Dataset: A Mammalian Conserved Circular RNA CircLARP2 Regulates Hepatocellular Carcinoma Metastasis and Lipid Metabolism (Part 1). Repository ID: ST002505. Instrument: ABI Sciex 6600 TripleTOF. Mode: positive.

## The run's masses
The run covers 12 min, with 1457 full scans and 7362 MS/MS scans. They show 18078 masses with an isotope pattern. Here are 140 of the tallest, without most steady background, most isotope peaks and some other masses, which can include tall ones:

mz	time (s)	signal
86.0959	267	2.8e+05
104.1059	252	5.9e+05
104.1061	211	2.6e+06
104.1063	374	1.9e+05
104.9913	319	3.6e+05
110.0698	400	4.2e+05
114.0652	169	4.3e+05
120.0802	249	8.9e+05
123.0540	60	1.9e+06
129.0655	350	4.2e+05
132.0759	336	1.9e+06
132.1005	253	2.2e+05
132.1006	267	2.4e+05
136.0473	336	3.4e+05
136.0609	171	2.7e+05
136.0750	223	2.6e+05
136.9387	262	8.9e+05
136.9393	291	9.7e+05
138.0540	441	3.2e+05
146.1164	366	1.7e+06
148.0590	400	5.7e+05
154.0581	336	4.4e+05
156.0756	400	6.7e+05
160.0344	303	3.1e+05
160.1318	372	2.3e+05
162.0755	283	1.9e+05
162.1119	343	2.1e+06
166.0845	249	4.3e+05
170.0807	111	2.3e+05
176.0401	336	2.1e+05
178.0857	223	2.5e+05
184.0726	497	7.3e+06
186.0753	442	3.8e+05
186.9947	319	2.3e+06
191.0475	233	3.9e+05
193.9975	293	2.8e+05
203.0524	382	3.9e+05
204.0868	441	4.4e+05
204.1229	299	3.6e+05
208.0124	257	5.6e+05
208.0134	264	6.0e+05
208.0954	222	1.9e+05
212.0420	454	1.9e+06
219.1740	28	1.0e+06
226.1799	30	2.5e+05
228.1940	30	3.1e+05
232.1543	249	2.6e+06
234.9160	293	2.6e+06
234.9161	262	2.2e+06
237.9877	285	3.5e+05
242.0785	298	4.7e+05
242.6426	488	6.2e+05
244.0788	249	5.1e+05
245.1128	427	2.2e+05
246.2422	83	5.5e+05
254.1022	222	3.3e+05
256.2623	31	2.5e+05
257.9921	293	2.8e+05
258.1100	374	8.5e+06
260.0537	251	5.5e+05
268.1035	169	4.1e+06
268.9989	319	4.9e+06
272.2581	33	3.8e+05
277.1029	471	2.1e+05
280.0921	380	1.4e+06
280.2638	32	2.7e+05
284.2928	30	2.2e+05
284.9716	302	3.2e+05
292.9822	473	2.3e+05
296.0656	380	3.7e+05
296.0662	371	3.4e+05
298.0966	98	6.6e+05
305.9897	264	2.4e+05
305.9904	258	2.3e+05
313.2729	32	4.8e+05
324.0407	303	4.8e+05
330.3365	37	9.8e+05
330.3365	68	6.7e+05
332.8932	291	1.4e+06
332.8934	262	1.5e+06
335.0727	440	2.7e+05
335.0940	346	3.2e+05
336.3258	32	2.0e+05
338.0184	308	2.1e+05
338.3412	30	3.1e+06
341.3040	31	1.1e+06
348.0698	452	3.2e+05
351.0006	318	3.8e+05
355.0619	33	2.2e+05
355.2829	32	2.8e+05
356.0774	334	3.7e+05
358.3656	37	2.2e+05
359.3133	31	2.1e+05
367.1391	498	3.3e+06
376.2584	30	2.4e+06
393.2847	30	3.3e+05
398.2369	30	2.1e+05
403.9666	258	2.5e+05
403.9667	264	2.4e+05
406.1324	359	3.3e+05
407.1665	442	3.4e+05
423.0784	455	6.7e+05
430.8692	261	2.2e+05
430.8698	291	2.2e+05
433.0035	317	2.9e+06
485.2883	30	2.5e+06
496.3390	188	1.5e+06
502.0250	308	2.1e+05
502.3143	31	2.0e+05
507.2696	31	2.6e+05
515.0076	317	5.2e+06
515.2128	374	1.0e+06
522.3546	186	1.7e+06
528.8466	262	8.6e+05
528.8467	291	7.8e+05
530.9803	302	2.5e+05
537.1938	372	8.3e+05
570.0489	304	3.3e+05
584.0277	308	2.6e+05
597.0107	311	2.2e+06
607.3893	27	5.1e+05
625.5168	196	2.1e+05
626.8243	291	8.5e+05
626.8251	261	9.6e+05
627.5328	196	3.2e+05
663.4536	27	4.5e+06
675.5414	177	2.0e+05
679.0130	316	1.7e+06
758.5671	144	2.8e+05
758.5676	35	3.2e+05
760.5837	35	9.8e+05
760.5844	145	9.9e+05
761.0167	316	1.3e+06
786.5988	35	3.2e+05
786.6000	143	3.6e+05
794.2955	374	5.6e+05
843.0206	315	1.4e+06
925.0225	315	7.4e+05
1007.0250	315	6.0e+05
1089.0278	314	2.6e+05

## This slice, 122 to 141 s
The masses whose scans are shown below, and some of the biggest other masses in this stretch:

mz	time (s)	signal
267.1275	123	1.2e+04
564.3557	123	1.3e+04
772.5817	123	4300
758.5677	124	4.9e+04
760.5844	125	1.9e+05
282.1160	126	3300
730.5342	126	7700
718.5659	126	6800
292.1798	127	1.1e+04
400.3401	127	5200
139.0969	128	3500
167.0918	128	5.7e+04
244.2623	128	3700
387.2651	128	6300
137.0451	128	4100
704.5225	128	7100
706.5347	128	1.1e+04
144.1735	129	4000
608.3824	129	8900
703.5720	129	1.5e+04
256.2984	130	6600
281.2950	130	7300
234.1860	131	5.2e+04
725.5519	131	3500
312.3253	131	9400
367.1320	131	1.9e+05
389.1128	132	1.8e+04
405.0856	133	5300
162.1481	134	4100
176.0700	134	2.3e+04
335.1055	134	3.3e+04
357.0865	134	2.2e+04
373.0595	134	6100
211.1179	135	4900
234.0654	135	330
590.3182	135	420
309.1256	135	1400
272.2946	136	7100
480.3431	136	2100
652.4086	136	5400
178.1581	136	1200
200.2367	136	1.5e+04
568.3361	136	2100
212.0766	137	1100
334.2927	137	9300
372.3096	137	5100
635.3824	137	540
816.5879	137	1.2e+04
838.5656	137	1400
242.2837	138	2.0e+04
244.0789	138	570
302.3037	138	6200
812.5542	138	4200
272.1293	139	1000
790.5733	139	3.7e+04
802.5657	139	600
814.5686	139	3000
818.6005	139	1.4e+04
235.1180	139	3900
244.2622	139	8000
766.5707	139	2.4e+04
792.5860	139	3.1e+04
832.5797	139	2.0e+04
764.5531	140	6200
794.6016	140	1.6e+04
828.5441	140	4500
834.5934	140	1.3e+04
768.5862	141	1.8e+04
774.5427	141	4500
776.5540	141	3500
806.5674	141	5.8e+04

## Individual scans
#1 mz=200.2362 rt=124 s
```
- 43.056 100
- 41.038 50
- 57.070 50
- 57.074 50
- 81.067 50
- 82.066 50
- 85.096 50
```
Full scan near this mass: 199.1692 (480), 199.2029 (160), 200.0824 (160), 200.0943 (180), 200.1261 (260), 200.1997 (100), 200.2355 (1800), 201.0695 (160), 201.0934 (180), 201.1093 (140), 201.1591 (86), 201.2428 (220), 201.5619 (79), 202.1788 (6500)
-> Composition C13H30N+; not identified further. A better scan would help confirm this. Some main peaks are unassigned, so the spectrum may be mixed.

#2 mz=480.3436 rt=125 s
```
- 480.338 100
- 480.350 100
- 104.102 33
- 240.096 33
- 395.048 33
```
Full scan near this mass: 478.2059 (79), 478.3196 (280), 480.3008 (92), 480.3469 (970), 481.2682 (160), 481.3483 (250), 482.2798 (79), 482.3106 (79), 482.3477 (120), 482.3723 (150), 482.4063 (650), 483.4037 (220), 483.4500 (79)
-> Best ion formula, uncertain: C24H51NO6P+. A better scan would help confirm this.

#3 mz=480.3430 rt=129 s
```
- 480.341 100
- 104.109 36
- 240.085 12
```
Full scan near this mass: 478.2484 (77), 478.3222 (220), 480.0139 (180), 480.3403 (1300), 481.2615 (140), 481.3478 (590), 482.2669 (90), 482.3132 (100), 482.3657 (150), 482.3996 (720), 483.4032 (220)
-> Best ion formula, uncertain: C24H51NO6P+. A better scan would help confirm this.

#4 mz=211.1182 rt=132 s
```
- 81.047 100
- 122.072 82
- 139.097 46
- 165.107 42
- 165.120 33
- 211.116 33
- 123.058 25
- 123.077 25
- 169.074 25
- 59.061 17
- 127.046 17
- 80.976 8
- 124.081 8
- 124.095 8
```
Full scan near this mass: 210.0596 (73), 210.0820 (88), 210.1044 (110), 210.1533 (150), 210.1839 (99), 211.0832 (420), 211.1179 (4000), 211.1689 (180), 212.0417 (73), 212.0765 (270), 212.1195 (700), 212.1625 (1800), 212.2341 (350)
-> Best ion formula, uncertain: C9H15N4O2+. This spectrum alone may not be enough to confirm it. Some main peaks are unassigned, so the spectrum may be mixed.

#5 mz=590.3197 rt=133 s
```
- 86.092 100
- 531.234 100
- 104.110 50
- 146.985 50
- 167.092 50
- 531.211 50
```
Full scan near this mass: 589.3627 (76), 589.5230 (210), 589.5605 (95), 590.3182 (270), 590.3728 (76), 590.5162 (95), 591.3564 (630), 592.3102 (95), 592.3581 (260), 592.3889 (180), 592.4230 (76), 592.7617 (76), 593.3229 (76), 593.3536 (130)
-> Composition C30H50NNaO7P+; not identified further. This ion alone may not settle the call.

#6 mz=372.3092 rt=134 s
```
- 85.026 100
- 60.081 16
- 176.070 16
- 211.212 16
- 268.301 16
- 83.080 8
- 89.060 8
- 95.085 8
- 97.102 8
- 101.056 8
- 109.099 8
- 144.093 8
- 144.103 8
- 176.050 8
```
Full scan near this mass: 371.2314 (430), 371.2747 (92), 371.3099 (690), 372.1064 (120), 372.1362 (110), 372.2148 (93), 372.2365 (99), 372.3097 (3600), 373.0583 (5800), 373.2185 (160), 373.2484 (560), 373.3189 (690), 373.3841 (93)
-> Best ion formula, uncertain: C21H42NO4+. Some main peaks are unassigned, so the spectrum may be mixed.

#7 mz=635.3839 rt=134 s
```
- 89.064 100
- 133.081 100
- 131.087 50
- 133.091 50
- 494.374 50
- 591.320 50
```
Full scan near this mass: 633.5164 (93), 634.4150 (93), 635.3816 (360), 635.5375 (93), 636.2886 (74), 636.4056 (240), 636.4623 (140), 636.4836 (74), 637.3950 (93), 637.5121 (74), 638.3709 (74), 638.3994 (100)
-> Best ion formula, uncertain: C28H59O15+.

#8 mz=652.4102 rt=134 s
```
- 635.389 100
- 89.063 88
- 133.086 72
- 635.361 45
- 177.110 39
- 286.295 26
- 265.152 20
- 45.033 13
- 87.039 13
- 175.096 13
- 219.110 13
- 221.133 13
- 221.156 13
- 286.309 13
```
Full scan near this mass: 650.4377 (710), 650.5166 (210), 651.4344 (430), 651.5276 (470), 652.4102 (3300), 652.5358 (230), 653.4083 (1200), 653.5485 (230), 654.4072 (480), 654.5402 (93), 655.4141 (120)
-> Likely HO-PEG14-OH, OCCOCCOCCOCCOCCOCCOCCOCCOCCOCCOCCOCCOCCOCCO (C28H58O15, [M+NH4]+). Estimated probability 0.84. Class: Organooxygen compounds.
Candidates for C28H58O15 [M+NH4]+, with the chance of each:
- HO-PEG14-OH, OCCOCCOCCOCCOCCOCCOCCOCCOCCOCCOCCOCCOCCOCCO, p=0.84
- something else, p=0.16
Fragment ions:
- 45.033 = C2H5O+
- 133.086 = C6H13O3+ from *CCOCCOCCO
- 175.096 = C8H15O4+
- 221.133 = C17H17+
- 221.156 = C14H21O2+
- 286.309 = C18H40NO+
- 635.389 = C28H59O15+ (loss of NH3)

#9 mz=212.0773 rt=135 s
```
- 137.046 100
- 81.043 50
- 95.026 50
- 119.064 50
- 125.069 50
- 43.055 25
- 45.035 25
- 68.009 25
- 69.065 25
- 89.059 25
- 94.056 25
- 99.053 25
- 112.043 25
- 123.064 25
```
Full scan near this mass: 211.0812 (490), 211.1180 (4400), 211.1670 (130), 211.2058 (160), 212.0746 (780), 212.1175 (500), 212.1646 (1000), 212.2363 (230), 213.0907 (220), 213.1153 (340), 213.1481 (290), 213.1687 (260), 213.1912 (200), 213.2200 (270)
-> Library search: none. No formula scored well. Mass differences fit C2H5NO2 to 137.046. Fragments with one fitting formula: 89.059 C4H9O2+, 45.035 C2H5O+. The spectrum may be mixed.

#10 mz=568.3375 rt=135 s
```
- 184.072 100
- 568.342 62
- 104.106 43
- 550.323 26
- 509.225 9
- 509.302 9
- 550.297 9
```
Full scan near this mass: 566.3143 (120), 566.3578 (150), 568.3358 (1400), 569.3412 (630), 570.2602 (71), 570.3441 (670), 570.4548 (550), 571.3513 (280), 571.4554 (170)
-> lysophosphatidylcholine; LPC 22:6; C30H50NO7P; [M+H]+.
Fragment ions:
- 104.106 = C5H14NO+
- 184.072 = C5H15NO4P+
- 509.302 = C28H46O6P+ (loss of C2H5NO)
- 550.323 = C30H49NO6P+ (loss of H2O)
- 568.342 = C30H51NO7P+ (precursor)

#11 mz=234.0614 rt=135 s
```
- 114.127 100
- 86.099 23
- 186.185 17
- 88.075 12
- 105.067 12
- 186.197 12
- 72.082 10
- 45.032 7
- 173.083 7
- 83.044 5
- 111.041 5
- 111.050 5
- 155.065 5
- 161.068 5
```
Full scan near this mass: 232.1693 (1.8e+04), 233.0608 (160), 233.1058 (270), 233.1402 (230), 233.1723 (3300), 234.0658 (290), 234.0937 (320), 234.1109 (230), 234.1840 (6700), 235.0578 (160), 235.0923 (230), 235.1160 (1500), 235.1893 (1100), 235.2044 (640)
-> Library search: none. Candidate ion formulas, none certain: C9H16NO2S2+, score 0.24. Fragments with one fitting formula: 88.075 C4H10NO+, 72.082 C4H10N+, 45.032 C2H5O+.

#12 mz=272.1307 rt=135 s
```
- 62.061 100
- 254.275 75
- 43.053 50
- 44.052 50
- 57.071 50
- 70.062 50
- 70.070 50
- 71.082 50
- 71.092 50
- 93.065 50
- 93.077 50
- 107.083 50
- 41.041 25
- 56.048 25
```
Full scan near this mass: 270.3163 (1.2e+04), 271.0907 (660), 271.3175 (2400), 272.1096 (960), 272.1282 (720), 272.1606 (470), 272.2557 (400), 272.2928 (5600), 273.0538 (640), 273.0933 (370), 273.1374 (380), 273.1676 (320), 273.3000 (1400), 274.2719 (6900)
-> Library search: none. No formula scored well. Fragments with one fitting formula: 62.061 C2H8NO+, 57.071 C4H9+. The spectrum may be mixed.

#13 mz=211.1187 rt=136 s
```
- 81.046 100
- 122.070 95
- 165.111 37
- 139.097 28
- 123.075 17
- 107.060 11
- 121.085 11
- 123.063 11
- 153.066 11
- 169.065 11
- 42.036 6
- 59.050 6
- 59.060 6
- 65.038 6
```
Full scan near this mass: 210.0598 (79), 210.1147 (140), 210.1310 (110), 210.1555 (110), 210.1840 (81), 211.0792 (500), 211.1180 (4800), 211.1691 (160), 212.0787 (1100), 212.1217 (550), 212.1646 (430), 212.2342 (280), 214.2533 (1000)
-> Likely formula C9H14N4O2 ([M+H]+, ion C9H15N4O2+). Estimated probability 0.91. Class: Diazines. A better scan would help confirm this.
Candidates for C9H14N4O2 [M+H]+, with the chance of each:
- Cc1ncc(CNC(=O)C(C)O)c(N)n1 (in silico), p=0.17
- something else, p=0.83
Fragment ions:
- 59.050 = C3H7O+
- 59.060 = C2H7N2+
- 65.038 = C5H5+
- 81.046 = C4H5N2+
- 107.060 = C6H7N2+
- 122.070 = C6H8N3+ (loss of C3H7NO2)
- 139.097 = C6H11N4+ (loss of C3H4O2)
- 153.066 = C7H9N2O2+ (loss of C2H6N2)

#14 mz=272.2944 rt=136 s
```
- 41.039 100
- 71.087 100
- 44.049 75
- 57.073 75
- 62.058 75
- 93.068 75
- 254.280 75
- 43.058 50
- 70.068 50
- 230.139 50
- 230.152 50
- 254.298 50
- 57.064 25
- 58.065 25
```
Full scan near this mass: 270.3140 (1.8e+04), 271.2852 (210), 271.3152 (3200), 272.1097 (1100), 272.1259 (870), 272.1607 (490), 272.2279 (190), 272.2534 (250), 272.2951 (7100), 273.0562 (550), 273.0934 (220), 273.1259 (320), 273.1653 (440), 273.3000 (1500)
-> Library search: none. Candidate ion formulas, none certain: C17H38NO+, score 0.77. If right, neutral C17H37NO, [M+H]+. If C17H38NO+: assigned ions: 71.087 C5H11+, 62.058 C2H8NO+, 58.065 C3H8N+, 44.049 C2H6N+, 41.039 C3H5+.

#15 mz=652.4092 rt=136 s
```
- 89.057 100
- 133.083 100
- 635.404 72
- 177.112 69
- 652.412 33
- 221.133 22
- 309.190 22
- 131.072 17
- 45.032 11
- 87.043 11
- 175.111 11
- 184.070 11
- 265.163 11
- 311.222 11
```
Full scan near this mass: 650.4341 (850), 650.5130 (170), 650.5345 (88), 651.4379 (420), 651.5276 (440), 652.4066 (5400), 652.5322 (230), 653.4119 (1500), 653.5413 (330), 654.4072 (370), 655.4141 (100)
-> Composition C28H62NO15+; not identified further.

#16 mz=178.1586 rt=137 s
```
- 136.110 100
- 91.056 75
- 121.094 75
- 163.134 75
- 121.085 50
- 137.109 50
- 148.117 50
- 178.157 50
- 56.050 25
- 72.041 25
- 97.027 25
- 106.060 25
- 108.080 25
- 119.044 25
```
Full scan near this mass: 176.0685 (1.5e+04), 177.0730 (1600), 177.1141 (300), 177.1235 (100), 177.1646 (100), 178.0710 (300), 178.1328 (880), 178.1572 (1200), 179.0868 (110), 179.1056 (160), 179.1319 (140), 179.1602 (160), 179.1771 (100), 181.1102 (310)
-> Best ion formula, uncertain: C12H20N+. The spectrum may be mixed.

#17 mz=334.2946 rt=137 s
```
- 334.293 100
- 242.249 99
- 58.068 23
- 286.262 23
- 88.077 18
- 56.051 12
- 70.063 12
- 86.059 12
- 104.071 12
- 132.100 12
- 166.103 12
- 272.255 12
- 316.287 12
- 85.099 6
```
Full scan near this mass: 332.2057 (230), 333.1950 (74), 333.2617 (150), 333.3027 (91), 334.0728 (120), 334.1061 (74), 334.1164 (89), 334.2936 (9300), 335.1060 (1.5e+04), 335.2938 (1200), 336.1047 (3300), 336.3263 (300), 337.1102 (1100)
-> Likely formula C18H39NO4 ([M+H]+, ion C18H40NO4+). Estimated probability 0.88.
Candidates for C18H39NO4 [M+H]+, with the chance of each:
- CCCCCCCCCCCC[N+]([O-])(CCO)CCOCCO (in silico), p=0.12
- 3-[2,3-dihydroxypropyl(dodecyl)amino]propane-1,2-diol, CCCCCCCCCCCCN(CC(O)CO)CC(O)CO, p=0.11
- something else, p=0.77
Fragment ions:
- 56.051 = C3H6N+
- 86.059 = C4H8NO+
- 104.071 = C4H10NO2+
- 132.100 = C6H14NO2+
- 242.249 = C15H32NO+ (loss of C3H8O3)
- 316.287 = C18H38NO3+ (loss of H2O)
- 334.293 = C18H40NO4+ (precursor)

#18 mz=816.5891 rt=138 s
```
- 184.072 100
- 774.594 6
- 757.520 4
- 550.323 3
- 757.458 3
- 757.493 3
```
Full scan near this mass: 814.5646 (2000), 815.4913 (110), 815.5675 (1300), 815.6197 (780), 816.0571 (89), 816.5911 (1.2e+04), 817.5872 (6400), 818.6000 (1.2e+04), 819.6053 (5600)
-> Composition C46H84NNaO7P+; not identified further. Estimated probability 0.92. Class: Glycerophospholipids. This ion alone may not settle the call.
Fragment ions:
- 757.520 = C43H75NaO7P+ (loss of C3H9N)

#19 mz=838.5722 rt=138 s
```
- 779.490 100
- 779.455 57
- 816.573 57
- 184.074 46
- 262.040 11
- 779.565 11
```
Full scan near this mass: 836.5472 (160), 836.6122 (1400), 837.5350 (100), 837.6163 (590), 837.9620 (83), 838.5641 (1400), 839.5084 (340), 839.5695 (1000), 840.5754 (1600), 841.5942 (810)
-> Best ion formula, uncertain: C45H86KNO8P+.
Fragment ions:
- 779.490 = C42H77KO8P+ (loss of C3H9N)

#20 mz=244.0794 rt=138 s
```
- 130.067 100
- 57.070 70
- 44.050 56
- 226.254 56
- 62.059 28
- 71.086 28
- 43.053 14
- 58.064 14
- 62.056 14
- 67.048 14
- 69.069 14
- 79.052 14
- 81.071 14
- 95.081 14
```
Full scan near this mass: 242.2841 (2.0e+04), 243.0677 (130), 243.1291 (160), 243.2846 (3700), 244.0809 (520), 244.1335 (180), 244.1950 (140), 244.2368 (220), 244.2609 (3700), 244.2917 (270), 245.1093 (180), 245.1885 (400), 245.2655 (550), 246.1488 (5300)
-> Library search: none. No formula scored well. Fragments with one fitting formula: 71.086 C5H11+, 69.069 C5H9+, 62.059 C2H8NO+, 58.064 C3H8N+, 57.070 C4H9+, 44.050 C2H6N+. The spectrum may be mixed.

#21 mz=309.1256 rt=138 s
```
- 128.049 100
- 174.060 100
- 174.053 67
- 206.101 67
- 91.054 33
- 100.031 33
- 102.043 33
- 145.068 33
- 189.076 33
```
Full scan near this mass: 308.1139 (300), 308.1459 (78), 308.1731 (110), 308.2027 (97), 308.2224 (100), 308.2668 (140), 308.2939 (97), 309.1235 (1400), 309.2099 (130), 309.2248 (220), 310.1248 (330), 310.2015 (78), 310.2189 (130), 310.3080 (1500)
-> Tentatively benzylpenilloic acid, CC1(C)SC(CNC(=O)Cc2ccccc2)NC1C(=O)O (C15H20N2O3S, [M+H]+). Estimated probability 0.65.
Candidates for C15H20N2O3S [M+H]+, with the chance of each:
- benzylpenilloic acid, CC1(C)SC(CNC(=O)Cc2ccccc2)NC1C(=O)O, p=0.65
- something else, p=0.35
Fragment ions:
- 91.054 = C7H7+
- 128.049 = C9H6N+
- 145.068 = C7H13OS+
- 206.101 = C12H16NS+

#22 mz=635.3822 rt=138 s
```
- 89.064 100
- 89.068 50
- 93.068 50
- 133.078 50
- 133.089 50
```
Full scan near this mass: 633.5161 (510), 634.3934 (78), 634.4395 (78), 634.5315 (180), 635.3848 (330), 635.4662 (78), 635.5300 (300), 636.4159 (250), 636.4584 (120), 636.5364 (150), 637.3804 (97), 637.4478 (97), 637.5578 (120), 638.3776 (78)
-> Best ion formula, uncertain: C28H59O15+. A better scan would help confirm this. Some main peaks are unassigned, so the spectrum may be mixed. The spectrum may be mixed.

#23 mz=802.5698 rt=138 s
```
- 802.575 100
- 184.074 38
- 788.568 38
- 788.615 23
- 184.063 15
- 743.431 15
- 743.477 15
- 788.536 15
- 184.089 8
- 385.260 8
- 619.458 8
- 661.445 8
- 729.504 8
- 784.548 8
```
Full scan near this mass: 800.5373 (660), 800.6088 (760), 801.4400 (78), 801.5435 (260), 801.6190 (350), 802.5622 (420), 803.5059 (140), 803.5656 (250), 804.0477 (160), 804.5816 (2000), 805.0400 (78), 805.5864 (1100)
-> Precursor ion composition C47H81NO7P+; no structure assigned.

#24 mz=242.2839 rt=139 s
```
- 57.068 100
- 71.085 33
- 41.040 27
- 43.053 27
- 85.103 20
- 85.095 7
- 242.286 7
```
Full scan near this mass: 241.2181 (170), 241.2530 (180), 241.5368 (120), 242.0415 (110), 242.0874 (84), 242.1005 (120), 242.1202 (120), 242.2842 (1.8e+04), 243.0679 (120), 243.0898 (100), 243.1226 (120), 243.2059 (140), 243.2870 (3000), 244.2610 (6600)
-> Composition C16H36N+; not identified further. A better scan would help confirm this. Some main peaks are unassigned, so the spectrum may be mixed.

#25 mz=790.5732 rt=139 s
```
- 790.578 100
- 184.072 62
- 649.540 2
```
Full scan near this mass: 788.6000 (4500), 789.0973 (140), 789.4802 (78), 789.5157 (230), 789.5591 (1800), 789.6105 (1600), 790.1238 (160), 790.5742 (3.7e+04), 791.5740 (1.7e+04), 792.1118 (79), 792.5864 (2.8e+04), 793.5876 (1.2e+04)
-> Level 3: PC O-38:7 | C46H80NO7P | [M+H]+.
Fragment ions:
- 184.072 = C5H15NO4P+
- 790.578 = C46H81NO7P+ (precursor)

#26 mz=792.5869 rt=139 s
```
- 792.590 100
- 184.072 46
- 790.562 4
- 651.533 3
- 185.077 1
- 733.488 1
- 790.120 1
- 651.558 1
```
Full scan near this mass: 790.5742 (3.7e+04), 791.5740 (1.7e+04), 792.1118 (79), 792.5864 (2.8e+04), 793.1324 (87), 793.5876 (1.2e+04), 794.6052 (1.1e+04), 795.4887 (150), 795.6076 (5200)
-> [M+H]+ of PC O-38:6, C46H82NO7P (rule-based lipid annotation).
Fragment ions:
- 184.072 = C5H15NO4P+
- 792.590 = C46H83NO7P+ (precursor)

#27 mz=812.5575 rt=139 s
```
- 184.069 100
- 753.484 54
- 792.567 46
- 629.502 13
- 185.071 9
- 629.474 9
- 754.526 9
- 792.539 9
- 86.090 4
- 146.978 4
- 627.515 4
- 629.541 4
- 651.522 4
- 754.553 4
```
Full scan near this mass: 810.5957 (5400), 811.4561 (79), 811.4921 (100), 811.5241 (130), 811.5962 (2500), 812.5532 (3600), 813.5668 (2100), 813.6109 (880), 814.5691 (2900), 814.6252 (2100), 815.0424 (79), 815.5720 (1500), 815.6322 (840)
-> Comes out with scan 25, and the two masses fit one molecule, C46H80NO7P, as [M+H]+ there and [M+Na]+ here. So this ion is probably C46H80NNaO7P+.

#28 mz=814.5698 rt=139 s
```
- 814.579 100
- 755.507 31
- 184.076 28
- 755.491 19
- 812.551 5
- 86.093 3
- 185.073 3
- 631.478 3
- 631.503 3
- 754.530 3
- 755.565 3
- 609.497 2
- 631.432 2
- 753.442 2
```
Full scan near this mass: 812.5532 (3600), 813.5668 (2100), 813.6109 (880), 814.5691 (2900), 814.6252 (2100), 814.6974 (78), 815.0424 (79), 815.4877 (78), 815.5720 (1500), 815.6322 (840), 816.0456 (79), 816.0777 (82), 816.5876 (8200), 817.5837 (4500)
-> Comes out with scan 26, and together they fit one molecule, C46H82NO7P, as [M+H]+ there and [M+Na]+ here. So this ion is probably C46H82NNaO7P+.
Fragment ions:
- 184.076 = C12H10NO+
- 755.491 = C43H73NaO7P+ (loss of C3H9N)
- 814.579 = C46H82NNaO7P+ (precursor)

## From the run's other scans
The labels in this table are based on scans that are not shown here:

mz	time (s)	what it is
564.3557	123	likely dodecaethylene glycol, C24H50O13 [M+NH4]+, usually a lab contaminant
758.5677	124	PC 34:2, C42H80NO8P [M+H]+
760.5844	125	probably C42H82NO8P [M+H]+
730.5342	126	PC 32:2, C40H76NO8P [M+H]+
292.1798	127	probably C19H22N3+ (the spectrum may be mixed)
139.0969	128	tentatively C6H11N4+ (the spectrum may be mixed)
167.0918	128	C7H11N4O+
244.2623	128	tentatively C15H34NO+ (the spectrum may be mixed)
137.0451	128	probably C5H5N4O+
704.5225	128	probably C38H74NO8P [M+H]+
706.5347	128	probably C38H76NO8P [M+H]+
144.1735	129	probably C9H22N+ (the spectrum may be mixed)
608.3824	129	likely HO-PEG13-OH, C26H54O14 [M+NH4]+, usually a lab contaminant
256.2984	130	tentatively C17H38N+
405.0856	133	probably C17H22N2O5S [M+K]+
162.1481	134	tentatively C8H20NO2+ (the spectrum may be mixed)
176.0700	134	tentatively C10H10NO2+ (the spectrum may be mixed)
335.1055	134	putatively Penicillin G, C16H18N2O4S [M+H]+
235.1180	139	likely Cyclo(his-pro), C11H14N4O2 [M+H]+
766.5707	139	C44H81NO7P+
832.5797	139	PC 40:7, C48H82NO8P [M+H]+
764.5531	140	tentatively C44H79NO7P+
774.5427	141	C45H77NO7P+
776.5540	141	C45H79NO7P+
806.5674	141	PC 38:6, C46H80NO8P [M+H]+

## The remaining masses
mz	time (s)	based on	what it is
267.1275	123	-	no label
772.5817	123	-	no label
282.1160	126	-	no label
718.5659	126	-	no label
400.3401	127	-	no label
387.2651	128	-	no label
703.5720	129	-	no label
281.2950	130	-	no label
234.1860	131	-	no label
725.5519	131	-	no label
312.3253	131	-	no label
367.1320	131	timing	probably [M+H]+ of the molecule that gives 405.0856 (C17H22N2O5S)
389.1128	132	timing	probably [M+Na]+ of the molecule that gives 405.0856 (C17H22N2O5S)
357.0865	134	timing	probably [M+Na]+ of the molecule that gives 335.1055 (putatively Penicillin G)
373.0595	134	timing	probably [M+K]+ of the molecule that gives 335.1055 (putatively Penicillin G)
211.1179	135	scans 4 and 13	probably C9H14N4O2 [M+H]+
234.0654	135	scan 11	no label
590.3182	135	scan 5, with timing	probably [M+Na]+ of the molecule that gives 568.3361 (LPC 22:6)
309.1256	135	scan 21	tentatively benzylpenilloic acid, C15H20N2O3S [M+H]+
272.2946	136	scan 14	no label
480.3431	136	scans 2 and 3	tentatively C24H51NO6P+
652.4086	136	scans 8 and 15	likely HO-PEG14-OH, C28H58O15 [M+NH4]+, usually a lab contaminant
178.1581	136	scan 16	tentatively C12H20N+ (the spectrum may be mixed)
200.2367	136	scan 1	probably C13H30N+ (the spectrum may be mixed)
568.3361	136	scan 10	LPC 22:6, C30H50NO7P [M+H]+
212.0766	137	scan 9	no label
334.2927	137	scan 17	probably C18H39NO4 [M+H]+
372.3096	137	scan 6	tentatively C21H42NO4+ (the spectrum may be mixed)
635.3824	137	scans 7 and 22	tentatively C28H59O15+
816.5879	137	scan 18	probably C46H84NNaO7P+
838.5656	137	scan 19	tentatively C45H86KNO8P+
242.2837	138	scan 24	probably C16H36N+ (the spectrum may be mixed)
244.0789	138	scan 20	no label
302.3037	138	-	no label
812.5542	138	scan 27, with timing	probably [M+Na]+ of the molecule that gives 790.5733 (PC O-38:7)
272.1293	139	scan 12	no label
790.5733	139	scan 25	PC O-38:7, C46H80NO7P [M+H]+
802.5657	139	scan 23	C47H81NO7P+
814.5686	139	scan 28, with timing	probably [M+Na]+ of the molecule that gives 792.5860 (PC O-38:6)
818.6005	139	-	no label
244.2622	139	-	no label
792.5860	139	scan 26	PC O-38:6, C46H82NO7P [M+H]+
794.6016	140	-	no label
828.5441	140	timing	probably [M+Na]+ of the molecule that gives 806.5674 (PC 38:6)
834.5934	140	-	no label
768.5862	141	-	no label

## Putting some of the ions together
- At 133 s, 3 masses probably come from one molecule, C17H22N2O5S: 405.0856 [M+K]+, 367.1320 [M+H]+ and 389.1128 [M+Na]+.
- At 134 s, 3 masses probably come from one molecule, putatively Penicillin G (C16H18N2O4S): 335.1055 [M+H]+, 357.0865 [M+Na]+ and 373.0595 [M+K]+.
- At 136 s, 2 masses probably come from one molecule, LPC 22:6 (C30H50NO7P): 568.3361 [M+H]+ and 590.3182 [M+Na]+.
- At 139 s, 2 masses probably come from one molecule, PC O-38:7 (C46H80NO7P): 790.5733 [M+H]+ and 812.5542 [M+Na]+.
- At 139 s, 2 masses probably come from one molecule, PC O-38:6 (C46H82NO7P): 792.5860 [M+H]+ and 814.5686 [M+Na]+.
- At 141 s, 2 masses probably come from one molecule, PC 38:6 (C46H80NO8P): 806.5674 [M+H]+ and 828.5441 [M+Na]+.